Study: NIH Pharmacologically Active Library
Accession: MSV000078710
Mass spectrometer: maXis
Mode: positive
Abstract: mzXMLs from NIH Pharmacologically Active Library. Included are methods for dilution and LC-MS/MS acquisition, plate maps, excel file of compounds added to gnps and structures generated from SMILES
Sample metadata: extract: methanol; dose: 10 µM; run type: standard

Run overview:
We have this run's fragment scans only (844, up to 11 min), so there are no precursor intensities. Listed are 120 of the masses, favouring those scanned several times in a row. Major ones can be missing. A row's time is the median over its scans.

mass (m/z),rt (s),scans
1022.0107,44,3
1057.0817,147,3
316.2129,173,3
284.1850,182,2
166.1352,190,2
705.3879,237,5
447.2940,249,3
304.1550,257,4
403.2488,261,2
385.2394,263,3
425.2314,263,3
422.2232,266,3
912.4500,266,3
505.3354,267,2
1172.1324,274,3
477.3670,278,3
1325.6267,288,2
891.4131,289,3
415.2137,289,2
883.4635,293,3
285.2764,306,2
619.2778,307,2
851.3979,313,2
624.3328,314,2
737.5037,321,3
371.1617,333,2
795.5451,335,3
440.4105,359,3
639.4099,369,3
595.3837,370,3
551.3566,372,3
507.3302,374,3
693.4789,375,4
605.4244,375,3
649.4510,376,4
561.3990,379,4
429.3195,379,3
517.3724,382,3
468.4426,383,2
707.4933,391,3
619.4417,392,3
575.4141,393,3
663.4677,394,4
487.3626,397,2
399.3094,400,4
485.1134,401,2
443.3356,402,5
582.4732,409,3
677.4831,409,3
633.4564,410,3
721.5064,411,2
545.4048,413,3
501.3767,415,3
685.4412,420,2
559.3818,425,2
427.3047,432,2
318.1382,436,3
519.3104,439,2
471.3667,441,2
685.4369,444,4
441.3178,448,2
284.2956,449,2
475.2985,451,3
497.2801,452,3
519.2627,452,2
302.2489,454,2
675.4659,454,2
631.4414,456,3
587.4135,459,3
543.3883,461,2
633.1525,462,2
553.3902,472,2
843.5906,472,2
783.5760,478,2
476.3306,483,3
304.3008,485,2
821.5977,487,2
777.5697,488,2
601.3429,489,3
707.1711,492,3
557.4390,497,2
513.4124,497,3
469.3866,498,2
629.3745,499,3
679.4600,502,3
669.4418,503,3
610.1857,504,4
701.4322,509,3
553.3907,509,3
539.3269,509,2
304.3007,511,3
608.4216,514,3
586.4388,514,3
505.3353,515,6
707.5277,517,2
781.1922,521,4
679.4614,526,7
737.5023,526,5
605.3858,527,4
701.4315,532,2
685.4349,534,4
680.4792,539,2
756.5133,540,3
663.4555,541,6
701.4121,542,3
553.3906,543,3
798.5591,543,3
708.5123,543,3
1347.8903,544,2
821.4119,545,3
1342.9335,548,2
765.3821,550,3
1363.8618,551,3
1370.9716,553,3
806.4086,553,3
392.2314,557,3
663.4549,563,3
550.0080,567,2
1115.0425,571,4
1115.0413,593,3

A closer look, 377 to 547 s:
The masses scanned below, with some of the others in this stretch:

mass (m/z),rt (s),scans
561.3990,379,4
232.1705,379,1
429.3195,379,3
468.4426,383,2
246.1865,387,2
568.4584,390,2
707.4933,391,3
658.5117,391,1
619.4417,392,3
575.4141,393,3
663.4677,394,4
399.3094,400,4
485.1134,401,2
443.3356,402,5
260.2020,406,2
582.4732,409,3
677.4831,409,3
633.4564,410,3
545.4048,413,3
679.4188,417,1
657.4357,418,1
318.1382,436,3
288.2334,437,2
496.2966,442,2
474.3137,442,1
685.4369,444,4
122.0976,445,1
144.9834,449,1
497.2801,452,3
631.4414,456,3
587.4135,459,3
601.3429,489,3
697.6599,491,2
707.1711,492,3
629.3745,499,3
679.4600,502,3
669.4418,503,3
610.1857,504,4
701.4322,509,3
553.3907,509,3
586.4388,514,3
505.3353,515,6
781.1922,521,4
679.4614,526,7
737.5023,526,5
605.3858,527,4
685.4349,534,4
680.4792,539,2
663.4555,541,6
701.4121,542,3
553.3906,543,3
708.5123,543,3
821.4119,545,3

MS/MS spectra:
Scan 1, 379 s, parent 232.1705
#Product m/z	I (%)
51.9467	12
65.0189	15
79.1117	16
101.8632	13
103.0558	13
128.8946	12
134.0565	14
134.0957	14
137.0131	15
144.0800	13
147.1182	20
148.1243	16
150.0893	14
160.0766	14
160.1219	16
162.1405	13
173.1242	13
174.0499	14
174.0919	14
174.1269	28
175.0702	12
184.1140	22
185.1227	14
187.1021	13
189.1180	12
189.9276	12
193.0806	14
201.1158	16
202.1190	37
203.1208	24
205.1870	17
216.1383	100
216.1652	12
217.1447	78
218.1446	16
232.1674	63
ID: Best ion formula, uncertain: C15H22NO+. Some main peaks are unassigned, so the spectrum may be mixed.

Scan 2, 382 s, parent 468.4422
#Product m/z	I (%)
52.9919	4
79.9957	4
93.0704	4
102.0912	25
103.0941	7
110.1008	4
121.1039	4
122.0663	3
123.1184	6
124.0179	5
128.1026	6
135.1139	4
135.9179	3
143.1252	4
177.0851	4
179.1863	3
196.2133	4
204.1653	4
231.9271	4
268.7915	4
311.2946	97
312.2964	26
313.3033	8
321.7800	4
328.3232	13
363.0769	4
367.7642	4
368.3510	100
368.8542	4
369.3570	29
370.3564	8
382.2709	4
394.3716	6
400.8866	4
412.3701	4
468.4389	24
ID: [M+H]+ of C29H57NO3; a weak lead is CCCCCCCCCCCCCCCCCC(=O)OCCN1C(C)(C)CC(O)CC1(C)C or something close to it.
Assigned peaks:
- 102.0912: C5H12NO+
- 123.1184: C9H15+
- 311.2946: C20H39O2+
- 328.3232: C20H42NO2+
- 368.3510: C23H46NO2+
- 468.4389: precursor

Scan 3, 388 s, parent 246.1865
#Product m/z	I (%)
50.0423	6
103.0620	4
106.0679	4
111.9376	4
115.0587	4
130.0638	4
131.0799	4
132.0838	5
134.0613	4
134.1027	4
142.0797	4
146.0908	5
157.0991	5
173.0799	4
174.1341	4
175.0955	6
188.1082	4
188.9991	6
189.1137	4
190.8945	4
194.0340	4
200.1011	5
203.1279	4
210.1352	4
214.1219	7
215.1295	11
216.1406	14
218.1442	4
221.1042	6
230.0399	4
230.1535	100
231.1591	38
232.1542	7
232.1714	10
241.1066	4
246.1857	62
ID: C16H24NO+; most likely C16H23NO as [M+H]+. No structure assigned.
Assigned peaks:
- 130.0638: C9H8N+
- 134.0613: C8H8NO+
- 157.0991: C12H13+
- 188.1082: C12H14NO+
- 230.1535: C15H20NO+
- 232.1714: C15H22NO+
- 246.1857: precursor

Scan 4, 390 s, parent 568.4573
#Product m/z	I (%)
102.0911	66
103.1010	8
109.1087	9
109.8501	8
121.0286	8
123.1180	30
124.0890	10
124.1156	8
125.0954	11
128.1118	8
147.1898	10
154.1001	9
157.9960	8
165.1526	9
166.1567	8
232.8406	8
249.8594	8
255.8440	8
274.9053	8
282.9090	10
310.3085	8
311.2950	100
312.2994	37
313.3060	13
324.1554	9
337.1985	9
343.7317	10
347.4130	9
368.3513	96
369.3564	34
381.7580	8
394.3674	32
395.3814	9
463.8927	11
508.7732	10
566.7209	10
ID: C33H62NO6+; most likely C33H61NO6 as [M+H]+. No structure assigned. A better scan would help confirm this.
Ranked candidates for C33H61NO6 [M+H]+:
- 0.18 CCCCCCCCCCCCCCCCCC(=O)OCCN1C(C)(C)CC(OC(=O)CCC(=O)O)CC1(C)C (in silico)
- 0.82 none of these
Assigned peaks:
- 102.0911: C5H12NO+
- 121.0286: C7H5O2+
- 123.1180: C9H15+
- 125.0954: C8H13O+
- 166.1567: C11H20N+
- 310.3085: C20H40NO+
- 311.2950: C20H39O2+
- 313.3060: C20H41O2+
- 368.3513: C23H46NO2+
- 394.3674: C25H48NO2+

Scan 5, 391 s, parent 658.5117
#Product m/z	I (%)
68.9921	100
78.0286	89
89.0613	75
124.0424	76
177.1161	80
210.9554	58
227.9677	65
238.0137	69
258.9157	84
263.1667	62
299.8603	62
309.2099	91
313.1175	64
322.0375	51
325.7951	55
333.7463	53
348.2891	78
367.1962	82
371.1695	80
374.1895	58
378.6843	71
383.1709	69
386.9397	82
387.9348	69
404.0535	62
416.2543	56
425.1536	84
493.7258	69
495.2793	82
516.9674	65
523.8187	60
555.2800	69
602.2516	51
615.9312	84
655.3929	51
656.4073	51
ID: Best ion formula, uncertain: C33H72NO11+. This spectrum alone may not be enough to confirm it. Some main peaks are unassigned, so the spectrum may be mixed.

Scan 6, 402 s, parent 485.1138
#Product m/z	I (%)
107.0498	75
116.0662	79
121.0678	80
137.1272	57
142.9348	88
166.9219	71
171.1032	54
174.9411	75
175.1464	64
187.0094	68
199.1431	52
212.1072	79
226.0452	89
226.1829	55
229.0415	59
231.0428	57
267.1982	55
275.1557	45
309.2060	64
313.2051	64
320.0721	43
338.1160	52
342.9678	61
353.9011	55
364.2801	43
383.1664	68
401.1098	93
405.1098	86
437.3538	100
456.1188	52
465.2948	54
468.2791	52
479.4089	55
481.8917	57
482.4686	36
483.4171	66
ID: Best ion formula, uncertain: C23H21F3N2NaO3S+. This ion alone may not settle the call.

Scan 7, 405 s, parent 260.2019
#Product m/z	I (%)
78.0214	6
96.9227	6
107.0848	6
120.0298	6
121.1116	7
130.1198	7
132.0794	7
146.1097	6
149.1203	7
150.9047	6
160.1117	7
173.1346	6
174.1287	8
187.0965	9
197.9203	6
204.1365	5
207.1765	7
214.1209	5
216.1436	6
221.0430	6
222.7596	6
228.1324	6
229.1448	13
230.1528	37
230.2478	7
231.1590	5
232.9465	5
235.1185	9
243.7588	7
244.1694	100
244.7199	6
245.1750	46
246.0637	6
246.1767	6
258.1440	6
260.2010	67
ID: C17H26NO+; most likely C17H25NO as [M+H]+. No structure assigned.
Assigned peaks:
- 107.0848: C8H11+
- 132.0794: C9H10N+
- 160.1117: C11H14N+
- 174.1287: C12H16N+
- 204.1365: C13H18NO+
- 230.1528: C15H20NO+
- 244.1694: C16H22NO+
- 260.2010: precursor

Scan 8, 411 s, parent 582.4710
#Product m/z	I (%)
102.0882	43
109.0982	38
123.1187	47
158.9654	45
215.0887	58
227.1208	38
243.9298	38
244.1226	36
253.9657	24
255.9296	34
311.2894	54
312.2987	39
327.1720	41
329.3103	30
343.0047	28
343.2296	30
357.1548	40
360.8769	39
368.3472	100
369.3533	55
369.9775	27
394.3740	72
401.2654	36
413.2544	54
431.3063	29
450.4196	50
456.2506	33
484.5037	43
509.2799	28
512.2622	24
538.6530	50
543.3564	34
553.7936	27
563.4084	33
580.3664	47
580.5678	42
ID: Best ion formula, uncertain: C34H64NO6+. A better scan would help confirm this. Some main peaks are unassigned, so the spectrum may be mixed.

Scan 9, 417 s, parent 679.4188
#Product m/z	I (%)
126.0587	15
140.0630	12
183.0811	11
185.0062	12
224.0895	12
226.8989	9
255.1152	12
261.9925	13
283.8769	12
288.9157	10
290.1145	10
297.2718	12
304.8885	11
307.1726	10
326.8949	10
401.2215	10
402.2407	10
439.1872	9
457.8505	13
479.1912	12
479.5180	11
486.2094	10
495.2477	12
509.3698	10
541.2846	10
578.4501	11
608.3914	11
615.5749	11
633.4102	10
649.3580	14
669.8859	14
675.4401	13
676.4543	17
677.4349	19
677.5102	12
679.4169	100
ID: Ion formula C39H60NaO8+; adduct and structure open. This ion alone may not settle the call. Some main peaks are unassigned, so the spectrum may be mixed.

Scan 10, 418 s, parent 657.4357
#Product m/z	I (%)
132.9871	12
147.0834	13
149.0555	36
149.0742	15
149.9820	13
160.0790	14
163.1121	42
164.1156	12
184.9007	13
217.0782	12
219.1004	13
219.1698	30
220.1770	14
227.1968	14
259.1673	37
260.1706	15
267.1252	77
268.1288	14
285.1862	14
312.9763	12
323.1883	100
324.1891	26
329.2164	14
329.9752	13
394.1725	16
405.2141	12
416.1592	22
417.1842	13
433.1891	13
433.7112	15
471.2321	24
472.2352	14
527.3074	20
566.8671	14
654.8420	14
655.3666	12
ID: Best ion formula, uncertain: C39H61O8+. A better scan would help confirm this. Some main peaks are unassigned, so the spectrum may be mixed.

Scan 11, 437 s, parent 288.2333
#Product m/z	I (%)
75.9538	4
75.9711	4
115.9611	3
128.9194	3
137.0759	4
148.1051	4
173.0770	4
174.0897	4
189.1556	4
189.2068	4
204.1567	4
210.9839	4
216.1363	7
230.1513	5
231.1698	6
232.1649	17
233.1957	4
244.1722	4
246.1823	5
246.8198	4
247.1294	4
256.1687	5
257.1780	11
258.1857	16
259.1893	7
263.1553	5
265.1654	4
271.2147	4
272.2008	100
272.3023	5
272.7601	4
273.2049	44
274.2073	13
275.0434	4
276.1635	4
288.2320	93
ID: C19H30NO+; most likely C19H29NO as [M+H]+. No structure assigned.
Ranked candidates for C19H29NO [M+H]+:
- 0.09 CC(C)(C)c1cc(C(C)(C)C)c2oc(C(C)(C)C)nc2c1 (in silico)
- 0.04 CC(C)(C)c1cc2c(c(C(C)(C)C)n1)OCC21CCCC1
- 0.87 none of these
Assigned peaks:
- 216.1363: C14H18NO+
- 230.1513: C15H20NO+
- 246.1823: C16H24NO+
- 258.1857: C17H24NO+
- 272.2008: C18H26NO+
- 288.2320: precursor

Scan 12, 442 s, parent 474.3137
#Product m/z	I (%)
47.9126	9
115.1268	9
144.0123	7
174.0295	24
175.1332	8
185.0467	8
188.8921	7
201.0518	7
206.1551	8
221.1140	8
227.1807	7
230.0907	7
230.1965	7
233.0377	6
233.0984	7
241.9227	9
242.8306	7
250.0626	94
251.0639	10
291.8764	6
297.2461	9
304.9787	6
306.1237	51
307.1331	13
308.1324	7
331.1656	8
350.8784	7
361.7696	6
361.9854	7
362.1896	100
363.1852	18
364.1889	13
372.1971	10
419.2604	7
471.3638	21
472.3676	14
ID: Best ion formula, uncertain: C28H45NO3P+. A better scan would help confirm this.
Ranked candidates for C28H44NO3P [M+H]+:
- 0.11 CC(C)(C)c1ccc(OP(N)(=O)Oc2ccc(C(C)(C)C)cc2C(C)(C)C)c(C(C)(C)C)c1 (in silico)
- 0.89 none of these
Assigned peaks:
- 174.0295: C6H9NO3P+
- 227.1807: C17H23+
- 230.0907: C10H17NO3P+
- 306.1237: C16H21NO3P+
- 362.1896: C20H29NO3P+

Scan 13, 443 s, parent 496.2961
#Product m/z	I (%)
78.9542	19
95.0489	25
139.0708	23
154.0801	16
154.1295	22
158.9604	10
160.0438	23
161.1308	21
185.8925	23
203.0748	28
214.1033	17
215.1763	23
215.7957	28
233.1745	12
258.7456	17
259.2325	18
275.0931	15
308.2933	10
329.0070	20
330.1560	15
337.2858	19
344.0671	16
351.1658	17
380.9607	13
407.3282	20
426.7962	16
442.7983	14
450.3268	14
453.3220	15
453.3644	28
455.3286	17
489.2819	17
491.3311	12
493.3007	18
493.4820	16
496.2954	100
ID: Best ion formula, uncertain: C28H44NNaO3P+. This ion alone may not settle the call. Some main peaks are unassigned, so the spectrum may be mixed.

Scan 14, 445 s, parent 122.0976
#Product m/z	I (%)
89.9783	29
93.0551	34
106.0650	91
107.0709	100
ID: C8H12N+; most likely C8H11N as [M+H]+. No structure assigned.
Ranked candidates for C8H11N [M+H]+:
- 0.17 N,N-Dimethylaniline, CN(C)c1ccccc1
- 0.83 none of these
Assigned peaks:
- 106.0650: C7H8N+

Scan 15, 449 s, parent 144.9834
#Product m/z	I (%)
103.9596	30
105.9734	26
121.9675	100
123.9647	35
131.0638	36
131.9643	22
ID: Best ion formula, uncertain: C5H2N2NaS+. This spectrum alone may not be enough to confirm it. Some main peaks are unassigned, so the spectrum may be mixed.

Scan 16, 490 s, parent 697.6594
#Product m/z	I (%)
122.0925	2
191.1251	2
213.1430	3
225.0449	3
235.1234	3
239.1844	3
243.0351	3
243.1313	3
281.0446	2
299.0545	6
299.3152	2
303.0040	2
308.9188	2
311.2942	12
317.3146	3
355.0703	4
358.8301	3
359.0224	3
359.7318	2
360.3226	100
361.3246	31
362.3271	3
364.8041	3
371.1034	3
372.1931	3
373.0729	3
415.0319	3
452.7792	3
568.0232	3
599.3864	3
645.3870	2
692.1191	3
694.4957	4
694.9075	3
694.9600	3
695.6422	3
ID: Ion formula C44H86N2NaO2+; adduct and structure open. This ion alone may not settle the call.
Assigned peaks:
- 311.2942: C20H39O2+

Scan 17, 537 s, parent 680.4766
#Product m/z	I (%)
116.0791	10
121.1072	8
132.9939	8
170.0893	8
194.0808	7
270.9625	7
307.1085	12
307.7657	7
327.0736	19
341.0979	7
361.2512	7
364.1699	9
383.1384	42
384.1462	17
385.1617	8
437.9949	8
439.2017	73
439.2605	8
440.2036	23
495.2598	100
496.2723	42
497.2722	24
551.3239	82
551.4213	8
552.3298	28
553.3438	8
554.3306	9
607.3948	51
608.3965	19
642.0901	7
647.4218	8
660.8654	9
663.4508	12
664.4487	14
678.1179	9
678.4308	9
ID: Ion formula C42H67NO4P+; adduct and structure open. Likely class: Organic phosphoric acids and derivatives.
Assigned peaks:
- 327.0736: C18H16O4P+
- 383.1384: C22H24O4P+
- 439.2017: C26H32O4P+
- 495.2598: C30H40O4P+
- 551.3239: C34H48O4P+
- 553.3438: C34H50O4P+
- 607.3948: C38H56O4P+
- 663.4508: C42H64O4P+
- 664.4487: C41H63NO4P+

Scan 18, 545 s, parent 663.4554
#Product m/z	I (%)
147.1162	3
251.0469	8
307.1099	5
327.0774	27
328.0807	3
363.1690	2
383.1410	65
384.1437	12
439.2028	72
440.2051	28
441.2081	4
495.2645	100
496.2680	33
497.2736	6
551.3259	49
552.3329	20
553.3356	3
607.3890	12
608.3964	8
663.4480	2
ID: [M+H]+ of C42H63O4P, probably Tris(2,4-di-tert-butylphenyl)phosphate, CC(C)(C)c1ccc(OP(=O)(Oc2ccc(C(C)(C)C)cc2C(C)(C)C)Oc2ccc(C(C)(C)C)cc2C(C)(C)C)c(C(C)(C)C)c1.
Ranked candidates for C42H63O4P [M+H]+:
- 0.83 Tris(2,4-di-tert-butylphenyl)phosphate, CC(C)(C)c1ccc(OP(=O)(Oc2ccc(C(C)(C)C)cc2C(C)(C)C)Oc2ccc(C(C)(C)C)cc2C(C)(C)C)c(C(C)(C)C)c1
- 0.17 none of these
Assigned peaks:
- 383.1410: C22H24O4P+
- 439.2028: C26H32O4P+
- 495.2645: C30H40O4P+
- 551.3259: C34H48O4P+
- 607.3890: C38H56O4P+
- 663.4480: precursor

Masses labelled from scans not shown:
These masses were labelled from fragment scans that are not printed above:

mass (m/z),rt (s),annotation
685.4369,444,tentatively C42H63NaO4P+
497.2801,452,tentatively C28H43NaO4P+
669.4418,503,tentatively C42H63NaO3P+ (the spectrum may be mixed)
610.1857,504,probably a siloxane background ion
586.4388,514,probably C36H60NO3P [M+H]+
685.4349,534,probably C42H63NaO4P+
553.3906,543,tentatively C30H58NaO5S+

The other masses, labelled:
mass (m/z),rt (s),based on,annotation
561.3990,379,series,"likely a PEG-type polymer or detergent, one of a series 44.026 Da apart in neutral mass"
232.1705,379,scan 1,tentatively C15H22NO+ (the spectrum may be mixed)
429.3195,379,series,"likely a PEG-type polymer or detergent, one of a series 44.026 Da apart in neutral mass"
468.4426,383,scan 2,"tentatively CCCCCCCCCCCCCCCCCC(=O)OCCN1C(C)(C)CC(O)CC1(C)C or an isomer, C29H57NO3 [M+H]+, usually a lab contaminant"
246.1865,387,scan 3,probably C16H23NO [M+H]+
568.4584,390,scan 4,probably C33H61NO6 [M+H]+
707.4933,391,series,"likely a PEG-type polymer or detergent, one of a series 44.026 Da apart in neutral mass"
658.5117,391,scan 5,tentatively C33H72NO11+ (the spectrum may be mixed)
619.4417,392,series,"likely a PEG-type polymer or detergent, one of a series 44.026 Da apart in neutral mass"
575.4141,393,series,"likely a PEG-type polymer or detergent, one of a series 44.026 Da apart in neutral mass"
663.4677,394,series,"likely a PEG-type polymer or detergent, one of a series 44.026 Da apart in neutral mass"
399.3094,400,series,"likely a PEG-type polymer or detergent, one of a series 44.026 Da apart in neutral mass"
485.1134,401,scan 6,tentatively C23H21F3N2NaO3S+
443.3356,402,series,"likely a PEG-type polymer or detergent, one of a series 44.026 Da apart in neutral mass"
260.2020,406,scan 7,probably C17H25NO [M+H]+
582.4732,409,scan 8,tentatively C34H64NO6+ (the spectrum may be mixed)
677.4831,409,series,"likely a PEG-type polymer or detergent, one of a series 44.026 Da apart in neutral mass"
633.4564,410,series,"likely a PEG-type polymer or detergent, one of a series 44.026 Da apart in neutral mass"
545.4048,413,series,"likely a PEG-type polymer or detergent, one of a series 44.026 Da apart in neutral mass"
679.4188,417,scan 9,probably C39H60NaO8+ (the spectrum may be mixed)
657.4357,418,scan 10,tentatively C39H61O8+ (the spectrum may be mixed)
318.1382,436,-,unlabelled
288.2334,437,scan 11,probably C19H29NO [M+H]+
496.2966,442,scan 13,tentatively C28H44NNaO3P+ (the spectrum may be mixed)
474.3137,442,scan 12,tentatively C28H45NO3P+
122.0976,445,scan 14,probably C8H11N [M+H]+
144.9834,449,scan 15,tentatively C5H2N2NaS+ (the spectrum may be mixed)
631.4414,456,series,"likely a PEG-type polymer or detergent, one of a series 44.026 Da apart in neutral mass"
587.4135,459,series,"likely a PEG-type polymer or detergent, one of a series 44.026 Da apart in neutral mass"
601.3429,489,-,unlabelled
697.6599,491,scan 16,probably C44H86N2NaO2+
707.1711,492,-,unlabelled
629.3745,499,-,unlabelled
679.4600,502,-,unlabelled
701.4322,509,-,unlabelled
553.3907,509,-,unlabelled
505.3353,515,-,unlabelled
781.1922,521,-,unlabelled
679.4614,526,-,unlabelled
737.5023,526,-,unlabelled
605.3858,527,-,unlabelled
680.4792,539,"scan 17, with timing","probably [M+NH4]+ of the molecule that gives 663.4555 (likely Tris(2,4-di-tert-butylphenyl)phosphate), usually a lab contaminant"
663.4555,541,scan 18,"likely Tris(2,4-di-tert-butylphenyl)phosphate, C42H63O4P [M+H]+, usually a lab contaminant"
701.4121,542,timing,"probably [M+K]+ of the molecule that gives 663.4555 (likely Tris(2,4-di-tert-butylphenyl)phosphate), usually a lab contaminant"
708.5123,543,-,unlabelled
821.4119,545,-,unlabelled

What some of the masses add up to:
- At 541 s, 3 masses probably come from one molecule, likely Tris(2,4-di-tert-butylphenyl)phosphate (C42H63O4P), usually a lab contaminant: 663.4555 [M+H]+, 680.4792 [M+NH4]+ and 701.4121 [M+K]+.